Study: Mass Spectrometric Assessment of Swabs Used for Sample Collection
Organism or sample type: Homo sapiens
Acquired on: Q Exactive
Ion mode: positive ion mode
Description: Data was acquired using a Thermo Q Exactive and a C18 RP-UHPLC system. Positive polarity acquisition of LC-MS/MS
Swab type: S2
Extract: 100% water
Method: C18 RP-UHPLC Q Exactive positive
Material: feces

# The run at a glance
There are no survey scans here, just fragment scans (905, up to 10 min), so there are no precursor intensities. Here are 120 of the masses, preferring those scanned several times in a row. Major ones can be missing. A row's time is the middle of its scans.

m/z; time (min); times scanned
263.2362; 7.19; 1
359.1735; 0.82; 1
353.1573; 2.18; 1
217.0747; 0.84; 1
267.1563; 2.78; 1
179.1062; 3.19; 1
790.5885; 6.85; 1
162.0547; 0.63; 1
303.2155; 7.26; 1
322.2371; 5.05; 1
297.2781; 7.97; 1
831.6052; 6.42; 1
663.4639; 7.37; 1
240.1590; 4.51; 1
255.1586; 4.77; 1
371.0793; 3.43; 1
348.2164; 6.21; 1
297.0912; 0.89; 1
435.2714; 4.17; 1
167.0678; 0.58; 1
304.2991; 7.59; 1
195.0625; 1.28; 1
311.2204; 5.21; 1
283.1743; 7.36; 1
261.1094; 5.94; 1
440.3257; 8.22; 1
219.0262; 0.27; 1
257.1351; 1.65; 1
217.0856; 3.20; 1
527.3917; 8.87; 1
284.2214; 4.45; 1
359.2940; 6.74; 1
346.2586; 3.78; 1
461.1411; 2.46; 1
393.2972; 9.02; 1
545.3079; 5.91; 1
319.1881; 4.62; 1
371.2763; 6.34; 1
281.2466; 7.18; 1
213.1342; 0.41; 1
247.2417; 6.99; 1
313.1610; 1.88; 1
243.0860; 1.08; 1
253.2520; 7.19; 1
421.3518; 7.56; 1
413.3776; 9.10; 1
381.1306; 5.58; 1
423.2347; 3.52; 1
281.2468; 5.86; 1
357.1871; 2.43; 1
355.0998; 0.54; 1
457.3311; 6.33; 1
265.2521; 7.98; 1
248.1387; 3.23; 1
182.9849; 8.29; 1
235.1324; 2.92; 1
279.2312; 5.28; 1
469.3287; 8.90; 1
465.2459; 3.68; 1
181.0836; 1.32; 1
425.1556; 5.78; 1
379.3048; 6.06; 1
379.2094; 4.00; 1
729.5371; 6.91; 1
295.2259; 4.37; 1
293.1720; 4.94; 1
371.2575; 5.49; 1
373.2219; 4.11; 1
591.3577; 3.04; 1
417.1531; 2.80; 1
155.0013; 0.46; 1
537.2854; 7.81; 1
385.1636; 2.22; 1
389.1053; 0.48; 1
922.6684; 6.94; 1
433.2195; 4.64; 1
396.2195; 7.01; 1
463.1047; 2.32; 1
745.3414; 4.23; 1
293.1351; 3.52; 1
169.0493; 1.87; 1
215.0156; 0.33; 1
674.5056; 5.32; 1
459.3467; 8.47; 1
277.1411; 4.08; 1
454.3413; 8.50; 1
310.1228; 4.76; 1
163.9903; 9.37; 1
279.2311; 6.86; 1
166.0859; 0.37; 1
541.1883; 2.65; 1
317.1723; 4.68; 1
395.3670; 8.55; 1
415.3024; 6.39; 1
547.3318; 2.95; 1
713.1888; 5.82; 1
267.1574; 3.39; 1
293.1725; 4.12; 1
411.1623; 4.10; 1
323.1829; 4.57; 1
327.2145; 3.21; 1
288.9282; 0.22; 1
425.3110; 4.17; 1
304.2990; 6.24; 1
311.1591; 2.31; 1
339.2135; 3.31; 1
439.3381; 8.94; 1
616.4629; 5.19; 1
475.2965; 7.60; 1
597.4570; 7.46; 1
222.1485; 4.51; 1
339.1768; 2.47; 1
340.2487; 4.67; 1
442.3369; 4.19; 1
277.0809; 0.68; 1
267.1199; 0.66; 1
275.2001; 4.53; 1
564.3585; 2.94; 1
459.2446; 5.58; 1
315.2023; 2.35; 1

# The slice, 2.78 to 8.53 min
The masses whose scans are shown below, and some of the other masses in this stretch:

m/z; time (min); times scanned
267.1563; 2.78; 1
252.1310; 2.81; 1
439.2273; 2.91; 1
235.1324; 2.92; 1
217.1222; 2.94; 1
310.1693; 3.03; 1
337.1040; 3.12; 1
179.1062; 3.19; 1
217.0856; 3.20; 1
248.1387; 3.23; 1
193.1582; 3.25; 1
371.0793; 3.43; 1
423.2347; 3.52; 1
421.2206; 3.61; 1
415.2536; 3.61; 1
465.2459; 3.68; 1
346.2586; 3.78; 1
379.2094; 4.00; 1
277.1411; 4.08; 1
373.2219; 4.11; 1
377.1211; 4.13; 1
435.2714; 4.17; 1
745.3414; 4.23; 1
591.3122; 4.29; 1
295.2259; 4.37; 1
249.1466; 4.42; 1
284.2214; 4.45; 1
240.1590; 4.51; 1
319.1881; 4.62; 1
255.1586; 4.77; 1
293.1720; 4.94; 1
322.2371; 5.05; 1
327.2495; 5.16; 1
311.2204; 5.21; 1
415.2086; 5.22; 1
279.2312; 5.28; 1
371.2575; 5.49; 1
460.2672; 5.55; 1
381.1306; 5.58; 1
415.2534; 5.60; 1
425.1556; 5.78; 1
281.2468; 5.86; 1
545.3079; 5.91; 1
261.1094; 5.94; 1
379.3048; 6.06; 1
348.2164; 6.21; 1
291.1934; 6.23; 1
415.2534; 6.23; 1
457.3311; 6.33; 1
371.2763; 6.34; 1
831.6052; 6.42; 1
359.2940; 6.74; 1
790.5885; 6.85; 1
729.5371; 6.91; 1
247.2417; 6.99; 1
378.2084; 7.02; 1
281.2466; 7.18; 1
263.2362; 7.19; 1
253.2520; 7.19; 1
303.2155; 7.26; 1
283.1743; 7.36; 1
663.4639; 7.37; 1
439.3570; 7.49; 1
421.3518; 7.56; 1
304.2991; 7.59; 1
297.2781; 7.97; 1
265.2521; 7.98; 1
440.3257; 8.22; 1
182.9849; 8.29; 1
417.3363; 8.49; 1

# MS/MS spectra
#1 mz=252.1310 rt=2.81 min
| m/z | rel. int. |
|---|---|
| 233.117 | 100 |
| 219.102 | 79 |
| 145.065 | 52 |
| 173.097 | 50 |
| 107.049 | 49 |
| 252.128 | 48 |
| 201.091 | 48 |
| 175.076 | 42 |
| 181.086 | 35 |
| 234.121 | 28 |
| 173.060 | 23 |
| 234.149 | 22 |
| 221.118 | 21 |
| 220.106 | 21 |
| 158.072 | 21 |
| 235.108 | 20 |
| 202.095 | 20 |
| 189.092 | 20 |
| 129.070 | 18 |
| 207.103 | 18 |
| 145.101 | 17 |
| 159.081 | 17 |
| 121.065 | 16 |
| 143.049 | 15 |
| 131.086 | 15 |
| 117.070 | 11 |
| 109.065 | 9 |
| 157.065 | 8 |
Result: Small ions: 109.065 C7H9O+.

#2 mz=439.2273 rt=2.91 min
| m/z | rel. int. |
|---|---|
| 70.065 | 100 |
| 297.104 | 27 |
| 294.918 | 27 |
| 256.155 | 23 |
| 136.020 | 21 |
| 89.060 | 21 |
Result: Small ions: 89.060 C4H9O2+, 70.065 C4H8N+. Possible markers: 89.060 (polyethylene glycol unit), 70.065 (proline immonium).

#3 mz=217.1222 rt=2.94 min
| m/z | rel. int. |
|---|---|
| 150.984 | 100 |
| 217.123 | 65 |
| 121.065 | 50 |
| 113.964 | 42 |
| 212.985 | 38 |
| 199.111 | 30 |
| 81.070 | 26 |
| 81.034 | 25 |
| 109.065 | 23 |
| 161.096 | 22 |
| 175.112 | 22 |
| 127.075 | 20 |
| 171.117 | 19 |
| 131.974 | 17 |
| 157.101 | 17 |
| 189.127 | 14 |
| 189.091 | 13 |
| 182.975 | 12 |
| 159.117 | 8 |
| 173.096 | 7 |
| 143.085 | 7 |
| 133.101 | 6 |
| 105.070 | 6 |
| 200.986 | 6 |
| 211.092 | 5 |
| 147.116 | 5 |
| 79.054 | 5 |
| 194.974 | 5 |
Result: Mass differences fit CO to 189.127, C2H2O to 175.112, CH2O2 to 171.117, C2H4O2 to 157.101. Ion formula probably C14H17O2+. (p = 0.80).
Candidates for C14H16O2 [M+H]+, with the chance of each: 0.04 2-[(4-methoxyphenyl)methylidene]cyclohexan-1-one, COc1ccc(C=C2CCCCC2=O)cc1; 0.04 C=C1CC=CC2(C)CC3OC(=O)C=C3CC12; 0.03 Ochracene D, CC1CCC2(C)C=CC(=O)C=C2C=C1C=O; 0.89 other

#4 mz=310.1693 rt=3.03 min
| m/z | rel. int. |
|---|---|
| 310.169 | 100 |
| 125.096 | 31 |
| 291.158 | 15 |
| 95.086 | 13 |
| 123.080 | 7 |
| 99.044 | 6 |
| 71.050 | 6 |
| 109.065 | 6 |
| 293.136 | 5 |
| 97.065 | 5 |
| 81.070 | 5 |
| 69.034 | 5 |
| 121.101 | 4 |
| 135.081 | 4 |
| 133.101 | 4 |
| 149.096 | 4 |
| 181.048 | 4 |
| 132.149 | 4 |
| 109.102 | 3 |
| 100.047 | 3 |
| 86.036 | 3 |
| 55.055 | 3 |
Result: Small ions: 125.096 C8H13O+, 123.080 C8H11O+, 99.044 C5H7O2+, 95.086 C7H11+, 71.050 C4H7O+.

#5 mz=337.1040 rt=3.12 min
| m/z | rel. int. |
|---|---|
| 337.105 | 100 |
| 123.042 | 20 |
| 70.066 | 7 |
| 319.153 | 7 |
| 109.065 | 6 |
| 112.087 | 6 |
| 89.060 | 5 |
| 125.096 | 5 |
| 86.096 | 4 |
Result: Small ions: 125.096 C8H13O+, 112.087 C5H10N3+, 109.065 C7H9O+, 89.060 C4H9O2+, 70.066 C4H8N+. Possible markers: 89.060 (polyethylene glycol unit), 70.066 (proline immonium).

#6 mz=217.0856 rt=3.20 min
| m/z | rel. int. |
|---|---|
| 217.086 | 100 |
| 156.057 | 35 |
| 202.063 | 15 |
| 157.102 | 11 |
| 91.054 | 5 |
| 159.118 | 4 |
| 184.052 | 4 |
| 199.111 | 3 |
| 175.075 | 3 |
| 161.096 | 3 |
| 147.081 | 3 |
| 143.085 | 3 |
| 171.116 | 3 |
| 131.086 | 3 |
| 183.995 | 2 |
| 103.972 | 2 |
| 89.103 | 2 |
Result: Ion formula C13H13O3+; adduct and structure open. This scan alone may not settle the call. (p = 0.94)

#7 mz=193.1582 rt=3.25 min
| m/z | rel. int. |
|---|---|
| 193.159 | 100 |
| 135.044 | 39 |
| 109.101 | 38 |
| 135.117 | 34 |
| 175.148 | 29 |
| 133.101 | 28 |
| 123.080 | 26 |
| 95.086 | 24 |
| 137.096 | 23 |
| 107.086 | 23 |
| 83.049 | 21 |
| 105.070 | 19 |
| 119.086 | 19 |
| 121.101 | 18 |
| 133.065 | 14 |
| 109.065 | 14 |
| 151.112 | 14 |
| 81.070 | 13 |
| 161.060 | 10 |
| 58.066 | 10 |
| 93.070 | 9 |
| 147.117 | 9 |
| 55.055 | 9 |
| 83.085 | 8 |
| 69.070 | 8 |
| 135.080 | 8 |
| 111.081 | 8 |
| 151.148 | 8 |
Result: Mass differences fit H2O to 175.148, C3H6 to 151.112, C2H6O to 147.117, C4H8 to 137.096. Ion formula C13H21O+; adduct and structure open. (p = 1.00). Class: Prenol lipids.
Candidates, with the chance of each: 0.14 Ionone, CC(=O)C=CC1C(C)=CCCC1(C)C as [M+H]+; 0.03 4-(6,6-dimethyl-2-bicyclo[3.1.1]hept-2-enyl)butan-2-one, CC(=O)CCC1=CCC2CC1C2(C)C as [M+H]+; 0.03 C=C1CCC(O)C(C)(C)C1CCC(C)=O as [M+H-H2O]+; 0.80 other

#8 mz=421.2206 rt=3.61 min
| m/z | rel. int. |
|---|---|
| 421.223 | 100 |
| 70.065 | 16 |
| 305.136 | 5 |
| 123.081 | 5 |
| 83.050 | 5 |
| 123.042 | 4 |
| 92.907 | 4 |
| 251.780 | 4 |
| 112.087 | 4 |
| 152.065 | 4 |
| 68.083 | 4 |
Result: Small ions: 123.081 C8H11O+, 112.087 C5H10N3+, 83.050 C5H7O+, 70.065 C4H8N+. Possible markers: 70.065 (proline immonium).

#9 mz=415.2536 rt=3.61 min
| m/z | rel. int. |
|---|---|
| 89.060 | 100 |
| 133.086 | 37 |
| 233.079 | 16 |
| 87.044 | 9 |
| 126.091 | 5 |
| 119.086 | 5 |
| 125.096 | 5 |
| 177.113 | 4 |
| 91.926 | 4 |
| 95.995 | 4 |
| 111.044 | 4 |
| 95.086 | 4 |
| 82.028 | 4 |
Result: Likely Nonaethylene glycol, OCCOCCOCCOCCOCCOCCOCCOCCOCCO or a close isomer (C18H38O10, [M+H]+). (p = 0.90). Class: Organooxygen compounds.
Candidates for C18H38O10 [M+H]+, with the chance of each: 0.44 Nonaethylene glycol, OCCOCCOCCOCCOCCOCCOCCOCCOCCO; 0.56 other

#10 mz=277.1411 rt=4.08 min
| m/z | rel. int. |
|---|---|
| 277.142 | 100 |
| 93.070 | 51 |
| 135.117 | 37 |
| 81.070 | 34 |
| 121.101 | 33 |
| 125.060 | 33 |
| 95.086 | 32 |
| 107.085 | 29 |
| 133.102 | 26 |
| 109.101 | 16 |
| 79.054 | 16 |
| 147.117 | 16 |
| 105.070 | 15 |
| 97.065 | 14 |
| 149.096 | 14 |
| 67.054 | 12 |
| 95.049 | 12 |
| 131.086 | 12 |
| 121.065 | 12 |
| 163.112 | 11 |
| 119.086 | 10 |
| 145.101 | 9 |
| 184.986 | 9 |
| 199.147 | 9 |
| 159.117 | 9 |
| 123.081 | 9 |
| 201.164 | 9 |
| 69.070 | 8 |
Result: Ion C14H22NaO4+, likely [M+Na]+ of C14H22O4; structure open. (p = 0.86)

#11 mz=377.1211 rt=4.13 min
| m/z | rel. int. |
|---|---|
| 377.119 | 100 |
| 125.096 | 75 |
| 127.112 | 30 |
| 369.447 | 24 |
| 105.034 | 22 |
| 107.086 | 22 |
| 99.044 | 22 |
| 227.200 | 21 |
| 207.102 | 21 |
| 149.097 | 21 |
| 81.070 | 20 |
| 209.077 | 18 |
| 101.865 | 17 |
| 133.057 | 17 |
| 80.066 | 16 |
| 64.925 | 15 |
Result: Small ions: 149.097 C10H13O+, 127.112 C8H15O+, 125.096 C8H13O+, 107.086 C8H11+, 99.044 C5H7O2+.

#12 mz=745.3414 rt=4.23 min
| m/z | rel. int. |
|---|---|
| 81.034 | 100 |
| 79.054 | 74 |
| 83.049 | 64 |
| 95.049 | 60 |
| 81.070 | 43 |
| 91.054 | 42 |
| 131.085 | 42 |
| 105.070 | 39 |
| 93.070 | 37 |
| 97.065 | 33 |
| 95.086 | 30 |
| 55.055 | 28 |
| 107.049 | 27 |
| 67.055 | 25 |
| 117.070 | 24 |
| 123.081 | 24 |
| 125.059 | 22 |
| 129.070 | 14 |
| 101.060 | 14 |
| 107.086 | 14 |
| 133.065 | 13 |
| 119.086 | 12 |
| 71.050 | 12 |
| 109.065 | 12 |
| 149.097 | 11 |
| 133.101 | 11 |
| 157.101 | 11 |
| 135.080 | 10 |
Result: Small ions: 95.049 C6H7O+, 83.049 C5H7O+, 81.070 C6H9+, 81.034 C5H5O+, 79.054 C6H7+. Candidate ion formulas, none certain: C39H53O14+ 0.82. Top candidate: [M+H]+ of C39H52O14. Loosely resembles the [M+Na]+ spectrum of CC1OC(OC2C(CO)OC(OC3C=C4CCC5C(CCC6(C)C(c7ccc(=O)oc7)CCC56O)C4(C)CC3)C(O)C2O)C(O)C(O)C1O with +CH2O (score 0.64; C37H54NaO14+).

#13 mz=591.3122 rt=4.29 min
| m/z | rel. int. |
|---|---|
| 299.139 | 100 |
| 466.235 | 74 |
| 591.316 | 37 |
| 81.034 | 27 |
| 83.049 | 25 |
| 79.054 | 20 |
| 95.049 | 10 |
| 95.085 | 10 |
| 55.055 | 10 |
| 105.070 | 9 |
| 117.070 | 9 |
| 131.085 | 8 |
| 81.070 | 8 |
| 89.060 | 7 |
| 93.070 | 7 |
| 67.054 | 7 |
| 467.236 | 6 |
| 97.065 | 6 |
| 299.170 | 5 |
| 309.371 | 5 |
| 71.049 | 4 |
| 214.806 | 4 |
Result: Ion formula probably C28H43N6O8+. The call may need more than this one scan. (p = 0.60)

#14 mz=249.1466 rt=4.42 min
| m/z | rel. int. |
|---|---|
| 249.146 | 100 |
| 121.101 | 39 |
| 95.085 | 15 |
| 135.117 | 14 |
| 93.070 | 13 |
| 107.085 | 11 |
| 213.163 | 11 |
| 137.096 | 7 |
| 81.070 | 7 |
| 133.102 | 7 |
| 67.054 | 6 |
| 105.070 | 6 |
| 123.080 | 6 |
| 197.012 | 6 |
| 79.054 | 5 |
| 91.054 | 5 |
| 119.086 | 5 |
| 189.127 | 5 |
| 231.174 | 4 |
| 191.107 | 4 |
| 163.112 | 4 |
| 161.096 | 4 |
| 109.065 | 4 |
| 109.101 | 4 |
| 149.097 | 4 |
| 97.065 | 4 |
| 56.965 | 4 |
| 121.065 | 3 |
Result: Mass differences fit C2H4O2 to 189.127. Small ions: 135.117 C10H15+, 121.101 C9H13+, 107.085 C8H11+, 95.085 C7H11+, 93.070 C7H9+.

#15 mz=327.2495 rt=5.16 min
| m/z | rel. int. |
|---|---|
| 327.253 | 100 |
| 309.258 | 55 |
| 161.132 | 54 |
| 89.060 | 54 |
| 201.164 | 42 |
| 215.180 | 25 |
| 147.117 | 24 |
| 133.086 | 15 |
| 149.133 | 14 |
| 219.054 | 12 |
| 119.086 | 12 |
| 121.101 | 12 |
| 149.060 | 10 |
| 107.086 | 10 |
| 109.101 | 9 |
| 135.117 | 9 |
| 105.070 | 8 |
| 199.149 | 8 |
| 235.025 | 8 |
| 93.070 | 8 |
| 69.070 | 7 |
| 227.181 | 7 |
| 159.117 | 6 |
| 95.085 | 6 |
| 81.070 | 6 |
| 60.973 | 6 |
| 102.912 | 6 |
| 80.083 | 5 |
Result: Ion formula probably C19H35O4+. (p = 0.69)

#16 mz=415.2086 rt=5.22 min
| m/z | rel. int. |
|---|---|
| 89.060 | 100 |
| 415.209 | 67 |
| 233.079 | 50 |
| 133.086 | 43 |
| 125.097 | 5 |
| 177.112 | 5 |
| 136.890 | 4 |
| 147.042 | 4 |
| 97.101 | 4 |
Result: Ion formula probably C22H32NaO6+. (p = 0.86)

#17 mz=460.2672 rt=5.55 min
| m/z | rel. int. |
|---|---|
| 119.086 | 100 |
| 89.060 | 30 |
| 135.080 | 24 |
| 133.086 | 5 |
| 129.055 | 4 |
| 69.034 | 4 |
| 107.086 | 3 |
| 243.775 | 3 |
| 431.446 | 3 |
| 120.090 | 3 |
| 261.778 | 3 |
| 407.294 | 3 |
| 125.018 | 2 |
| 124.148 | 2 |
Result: Small ions: 135.080 C9H11O+, 133.086 C6H13O3+, 119.086 C9H11+, 89.060 C4H9O2+. Possible markers: 89.060 (polyethylene glycol unit). Candidate ion formulas, none certain: C26H38NO6+ 0.20.

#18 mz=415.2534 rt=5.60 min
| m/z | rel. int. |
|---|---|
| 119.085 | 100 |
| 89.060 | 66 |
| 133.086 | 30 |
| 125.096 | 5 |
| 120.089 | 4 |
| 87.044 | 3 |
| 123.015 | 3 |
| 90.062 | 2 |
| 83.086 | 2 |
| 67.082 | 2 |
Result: Likely Nonaethylene glycol, OCCOCCOCCOCCOCCOCCOCCOCCOCCO (C18H38O10, [M+H]+). (p = 0.86). Class: Organooxygen compounds.
Candidates for C18H38O10 [M+H]+, with the chance of each: 0.86 Nonaethylene glycol, OCCOCCOCCOCCOCCOCCOCCOCCOCCO; 0.14 other

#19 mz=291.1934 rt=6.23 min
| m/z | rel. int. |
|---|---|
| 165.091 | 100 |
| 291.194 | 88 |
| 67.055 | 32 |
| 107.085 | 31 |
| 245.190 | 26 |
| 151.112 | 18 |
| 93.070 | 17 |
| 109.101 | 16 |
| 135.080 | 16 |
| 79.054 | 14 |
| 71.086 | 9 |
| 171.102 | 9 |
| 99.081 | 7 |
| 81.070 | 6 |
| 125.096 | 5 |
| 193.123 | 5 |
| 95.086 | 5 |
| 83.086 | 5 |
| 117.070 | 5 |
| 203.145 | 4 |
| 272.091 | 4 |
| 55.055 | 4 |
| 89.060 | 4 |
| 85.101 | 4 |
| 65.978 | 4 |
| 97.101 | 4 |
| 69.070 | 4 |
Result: Mass differences fit CH2O2 to 245.190. Small ions: 151.112 C10H15O+, 109.101 C8H13+, 107.085 C8H11+, 93.070 C7H9+, 67.055 C5H7+. Candidate ion formulas, none certain: C14H28KN4+ 0.11.

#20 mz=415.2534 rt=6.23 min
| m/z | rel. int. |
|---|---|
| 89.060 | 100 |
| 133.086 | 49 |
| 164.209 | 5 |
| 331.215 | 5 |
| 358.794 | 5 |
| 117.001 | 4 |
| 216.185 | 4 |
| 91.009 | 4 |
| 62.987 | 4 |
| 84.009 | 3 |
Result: Likely Nonaethylene glycol, OCCOCCOCCOCCOCCOCCOCCOCCOCCO (C18H38O10, [M+H]+). (p = 0.84).
Candidates for C18H38O10 [M+H]+, with the chance of each: 0.84 Nonaethylene glycol, OCCOCCOCCOCCOCCOCCOCCOCCOCCO; 0.16 other

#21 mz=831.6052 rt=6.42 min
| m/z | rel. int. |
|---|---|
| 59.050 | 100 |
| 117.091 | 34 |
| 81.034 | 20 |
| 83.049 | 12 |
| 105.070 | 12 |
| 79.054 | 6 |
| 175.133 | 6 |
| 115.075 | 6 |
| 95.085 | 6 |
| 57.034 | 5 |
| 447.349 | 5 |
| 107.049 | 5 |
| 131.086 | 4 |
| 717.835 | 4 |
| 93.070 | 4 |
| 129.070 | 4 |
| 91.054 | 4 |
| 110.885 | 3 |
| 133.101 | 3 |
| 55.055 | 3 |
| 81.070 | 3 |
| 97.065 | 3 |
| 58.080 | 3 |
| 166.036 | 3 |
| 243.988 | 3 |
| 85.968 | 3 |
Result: Likely CC(O)COC(C)COC(C)COC(C)COC(C)COC(C)COC(C)COC(C)COC(C)COC(C)COC(C)COC(C)COC(C)COC(C)CO (C42H86O15, [M+H]+). (p = 0.74). Class: Organooxygen compounds.
Candidates for C42H86O15 [M+H]+, with the chance of each: 0.74 CC(O)COC(C)COC(C)COC(C)COC(C)COC(C)COC(C)COC(C)COC(C)COC(C)COC(C)COC(C)COC(C)COC(C)CO; 0.26 other

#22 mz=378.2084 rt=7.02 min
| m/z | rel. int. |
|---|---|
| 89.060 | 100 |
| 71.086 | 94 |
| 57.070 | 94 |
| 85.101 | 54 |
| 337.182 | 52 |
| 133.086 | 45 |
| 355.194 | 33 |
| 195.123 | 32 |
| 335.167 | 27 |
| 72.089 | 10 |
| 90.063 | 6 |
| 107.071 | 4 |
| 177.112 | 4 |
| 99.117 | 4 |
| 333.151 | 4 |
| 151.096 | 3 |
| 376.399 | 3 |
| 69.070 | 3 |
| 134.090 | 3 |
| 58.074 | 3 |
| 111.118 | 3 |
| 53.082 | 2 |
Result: Small ions: 133.086 C6H13O3+, 89.060 C4H9O2+, 85.101 C6H13+, 71.086 C5H11+, 57.070 C4H9+. Possible markers: 133.086 (polyethylene glycol unit), 89.060 (polyethylene glycol unit).

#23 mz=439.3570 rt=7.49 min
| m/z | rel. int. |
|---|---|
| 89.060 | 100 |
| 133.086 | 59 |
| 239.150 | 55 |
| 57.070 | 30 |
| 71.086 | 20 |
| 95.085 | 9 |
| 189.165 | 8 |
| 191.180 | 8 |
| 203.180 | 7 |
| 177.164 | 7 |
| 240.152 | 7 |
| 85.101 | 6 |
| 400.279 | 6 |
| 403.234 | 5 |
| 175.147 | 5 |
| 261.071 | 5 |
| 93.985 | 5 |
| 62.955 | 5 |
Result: Ion formula probably C30H47O2+. This scan alone may not settle the call. (p = 0.52)

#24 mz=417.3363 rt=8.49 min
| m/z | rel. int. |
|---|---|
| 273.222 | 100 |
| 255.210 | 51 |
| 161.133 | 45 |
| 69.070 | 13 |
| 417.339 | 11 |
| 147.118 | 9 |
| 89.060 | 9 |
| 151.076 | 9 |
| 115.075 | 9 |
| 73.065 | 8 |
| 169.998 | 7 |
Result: Likely Tigogenin, CC1CCC2(OC1)OC1CC3C4CCC5CC(O)CCC5(C)C4CCC3(C)C1C2C (C27H44O3, [M+H]+). (p = 0.82).
Candidates for C27H44O3 [M+H]+, with the chance of each: 0.82 Tigogenin, CC1CCC2(OC1)OC1CC3C4CCC5CC(O)CCC5(C)C4CCC3(C)C1C2C; 0.04 CC1CCC2(OC1)OC1CC3C4CCC5CCC(O)CC5(C)C4CCC3(C)C1C2C; 0.14 other

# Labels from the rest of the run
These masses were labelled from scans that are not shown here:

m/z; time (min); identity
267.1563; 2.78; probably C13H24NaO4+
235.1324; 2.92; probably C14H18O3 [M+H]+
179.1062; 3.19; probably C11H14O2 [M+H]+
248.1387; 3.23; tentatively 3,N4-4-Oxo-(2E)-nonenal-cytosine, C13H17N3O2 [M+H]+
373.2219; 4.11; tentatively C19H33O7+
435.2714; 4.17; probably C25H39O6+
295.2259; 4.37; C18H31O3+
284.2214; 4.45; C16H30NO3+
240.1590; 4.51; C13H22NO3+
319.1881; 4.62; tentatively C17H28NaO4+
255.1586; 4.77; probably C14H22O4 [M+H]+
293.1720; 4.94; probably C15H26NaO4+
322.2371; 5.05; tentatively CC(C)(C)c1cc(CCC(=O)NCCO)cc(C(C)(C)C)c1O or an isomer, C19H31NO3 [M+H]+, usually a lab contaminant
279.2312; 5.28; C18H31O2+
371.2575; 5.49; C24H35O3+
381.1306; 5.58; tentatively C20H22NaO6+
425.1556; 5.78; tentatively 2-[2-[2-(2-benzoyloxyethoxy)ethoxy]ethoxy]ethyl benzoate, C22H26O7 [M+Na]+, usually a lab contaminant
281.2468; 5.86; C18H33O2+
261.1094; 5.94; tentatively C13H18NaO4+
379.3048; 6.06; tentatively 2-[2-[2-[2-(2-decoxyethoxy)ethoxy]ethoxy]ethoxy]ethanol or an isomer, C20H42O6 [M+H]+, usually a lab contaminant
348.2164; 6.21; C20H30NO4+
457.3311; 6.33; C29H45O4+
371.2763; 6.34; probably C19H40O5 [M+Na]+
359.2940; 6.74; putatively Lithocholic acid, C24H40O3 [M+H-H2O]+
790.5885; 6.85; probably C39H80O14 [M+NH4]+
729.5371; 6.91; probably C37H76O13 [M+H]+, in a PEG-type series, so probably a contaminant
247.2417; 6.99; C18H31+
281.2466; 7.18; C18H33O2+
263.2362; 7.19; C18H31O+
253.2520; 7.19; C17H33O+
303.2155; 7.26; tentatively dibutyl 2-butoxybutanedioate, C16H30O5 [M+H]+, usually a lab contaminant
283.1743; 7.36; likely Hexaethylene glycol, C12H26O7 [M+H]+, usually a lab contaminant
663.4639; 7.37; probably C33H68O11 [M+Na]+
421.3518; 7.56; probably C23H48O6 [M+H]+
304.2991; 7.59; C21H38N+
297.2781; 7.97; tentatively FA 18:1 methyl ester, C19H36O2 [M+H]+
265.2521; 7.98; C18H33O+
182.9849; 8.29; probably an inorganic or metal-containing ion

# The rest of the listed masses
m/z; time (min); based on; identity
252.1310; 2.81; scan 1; not assigned
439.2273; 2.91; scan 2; not assigned
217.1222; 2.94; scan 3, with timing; probably [M+H-H2O]+ of the molecule that gives 235.1324 (C14H18O3)
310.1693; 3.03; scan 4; not assigned
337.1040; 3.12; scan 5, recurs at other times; not assigned (perhaps background, or a peak's tail)
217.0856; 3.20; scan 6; probably C13H13O3+
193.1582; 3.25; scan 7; C13H21O+
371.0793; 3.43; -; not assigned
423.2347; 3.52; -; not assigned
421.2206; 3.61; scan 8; not assigned
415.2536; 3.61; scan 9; likely Nonaethylene glycol or an isomer, C18H38O10 [M+H]+, usually a lab contaminant
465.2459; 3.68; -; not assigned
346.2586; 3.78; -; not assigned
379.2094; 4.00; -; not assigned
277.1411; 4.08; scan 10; probably C14H22O4 [M+Na]+
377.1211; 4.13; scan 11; not assigned
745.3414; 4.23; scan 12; not assigned
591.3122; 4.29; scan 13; tentatively C28H43N6O8+
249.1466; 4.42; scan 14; not assigned
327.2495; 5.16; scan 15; tentatively C19H35O4+, in a PEG-type series, so probably a contaminant
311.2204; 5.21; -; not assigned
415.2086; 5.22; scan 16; tentatively C22H32NaO6+
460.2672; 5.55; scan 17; not assigned
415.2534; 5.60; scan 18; likely Nonaethylene glycol, C18H38O10 [M+H]+, usually a lab contaminant
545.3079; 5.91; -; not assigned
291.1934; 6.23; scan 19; not assigned
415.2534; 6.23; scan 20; likely Nonaethylene glycol, C18H38O10 [M+H]+, usually a lab contaminant
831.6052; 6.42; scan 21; likely CC(O)COC(C)COC(C)COC(C)COC(C)COC(C)COC(C)COC(C)COC(C)COC(C)COC(C)COC(C)COC(C)COC(C)CO, C42H86O15 [M+H]+, usually a lab contaminant
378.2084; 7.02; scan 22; not assigned
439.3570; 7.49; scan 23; tentatively C30H47O2+
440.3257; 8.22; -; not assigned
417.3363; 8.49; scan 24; likely Tigogenin, C27H44O3 [M+H]+

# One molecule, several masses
- At 2.92 min, 2 masses probably come from one molecule, C14H18O3: 235.1324 [M+H]+ and 217.1222 [M+H-H2O]+.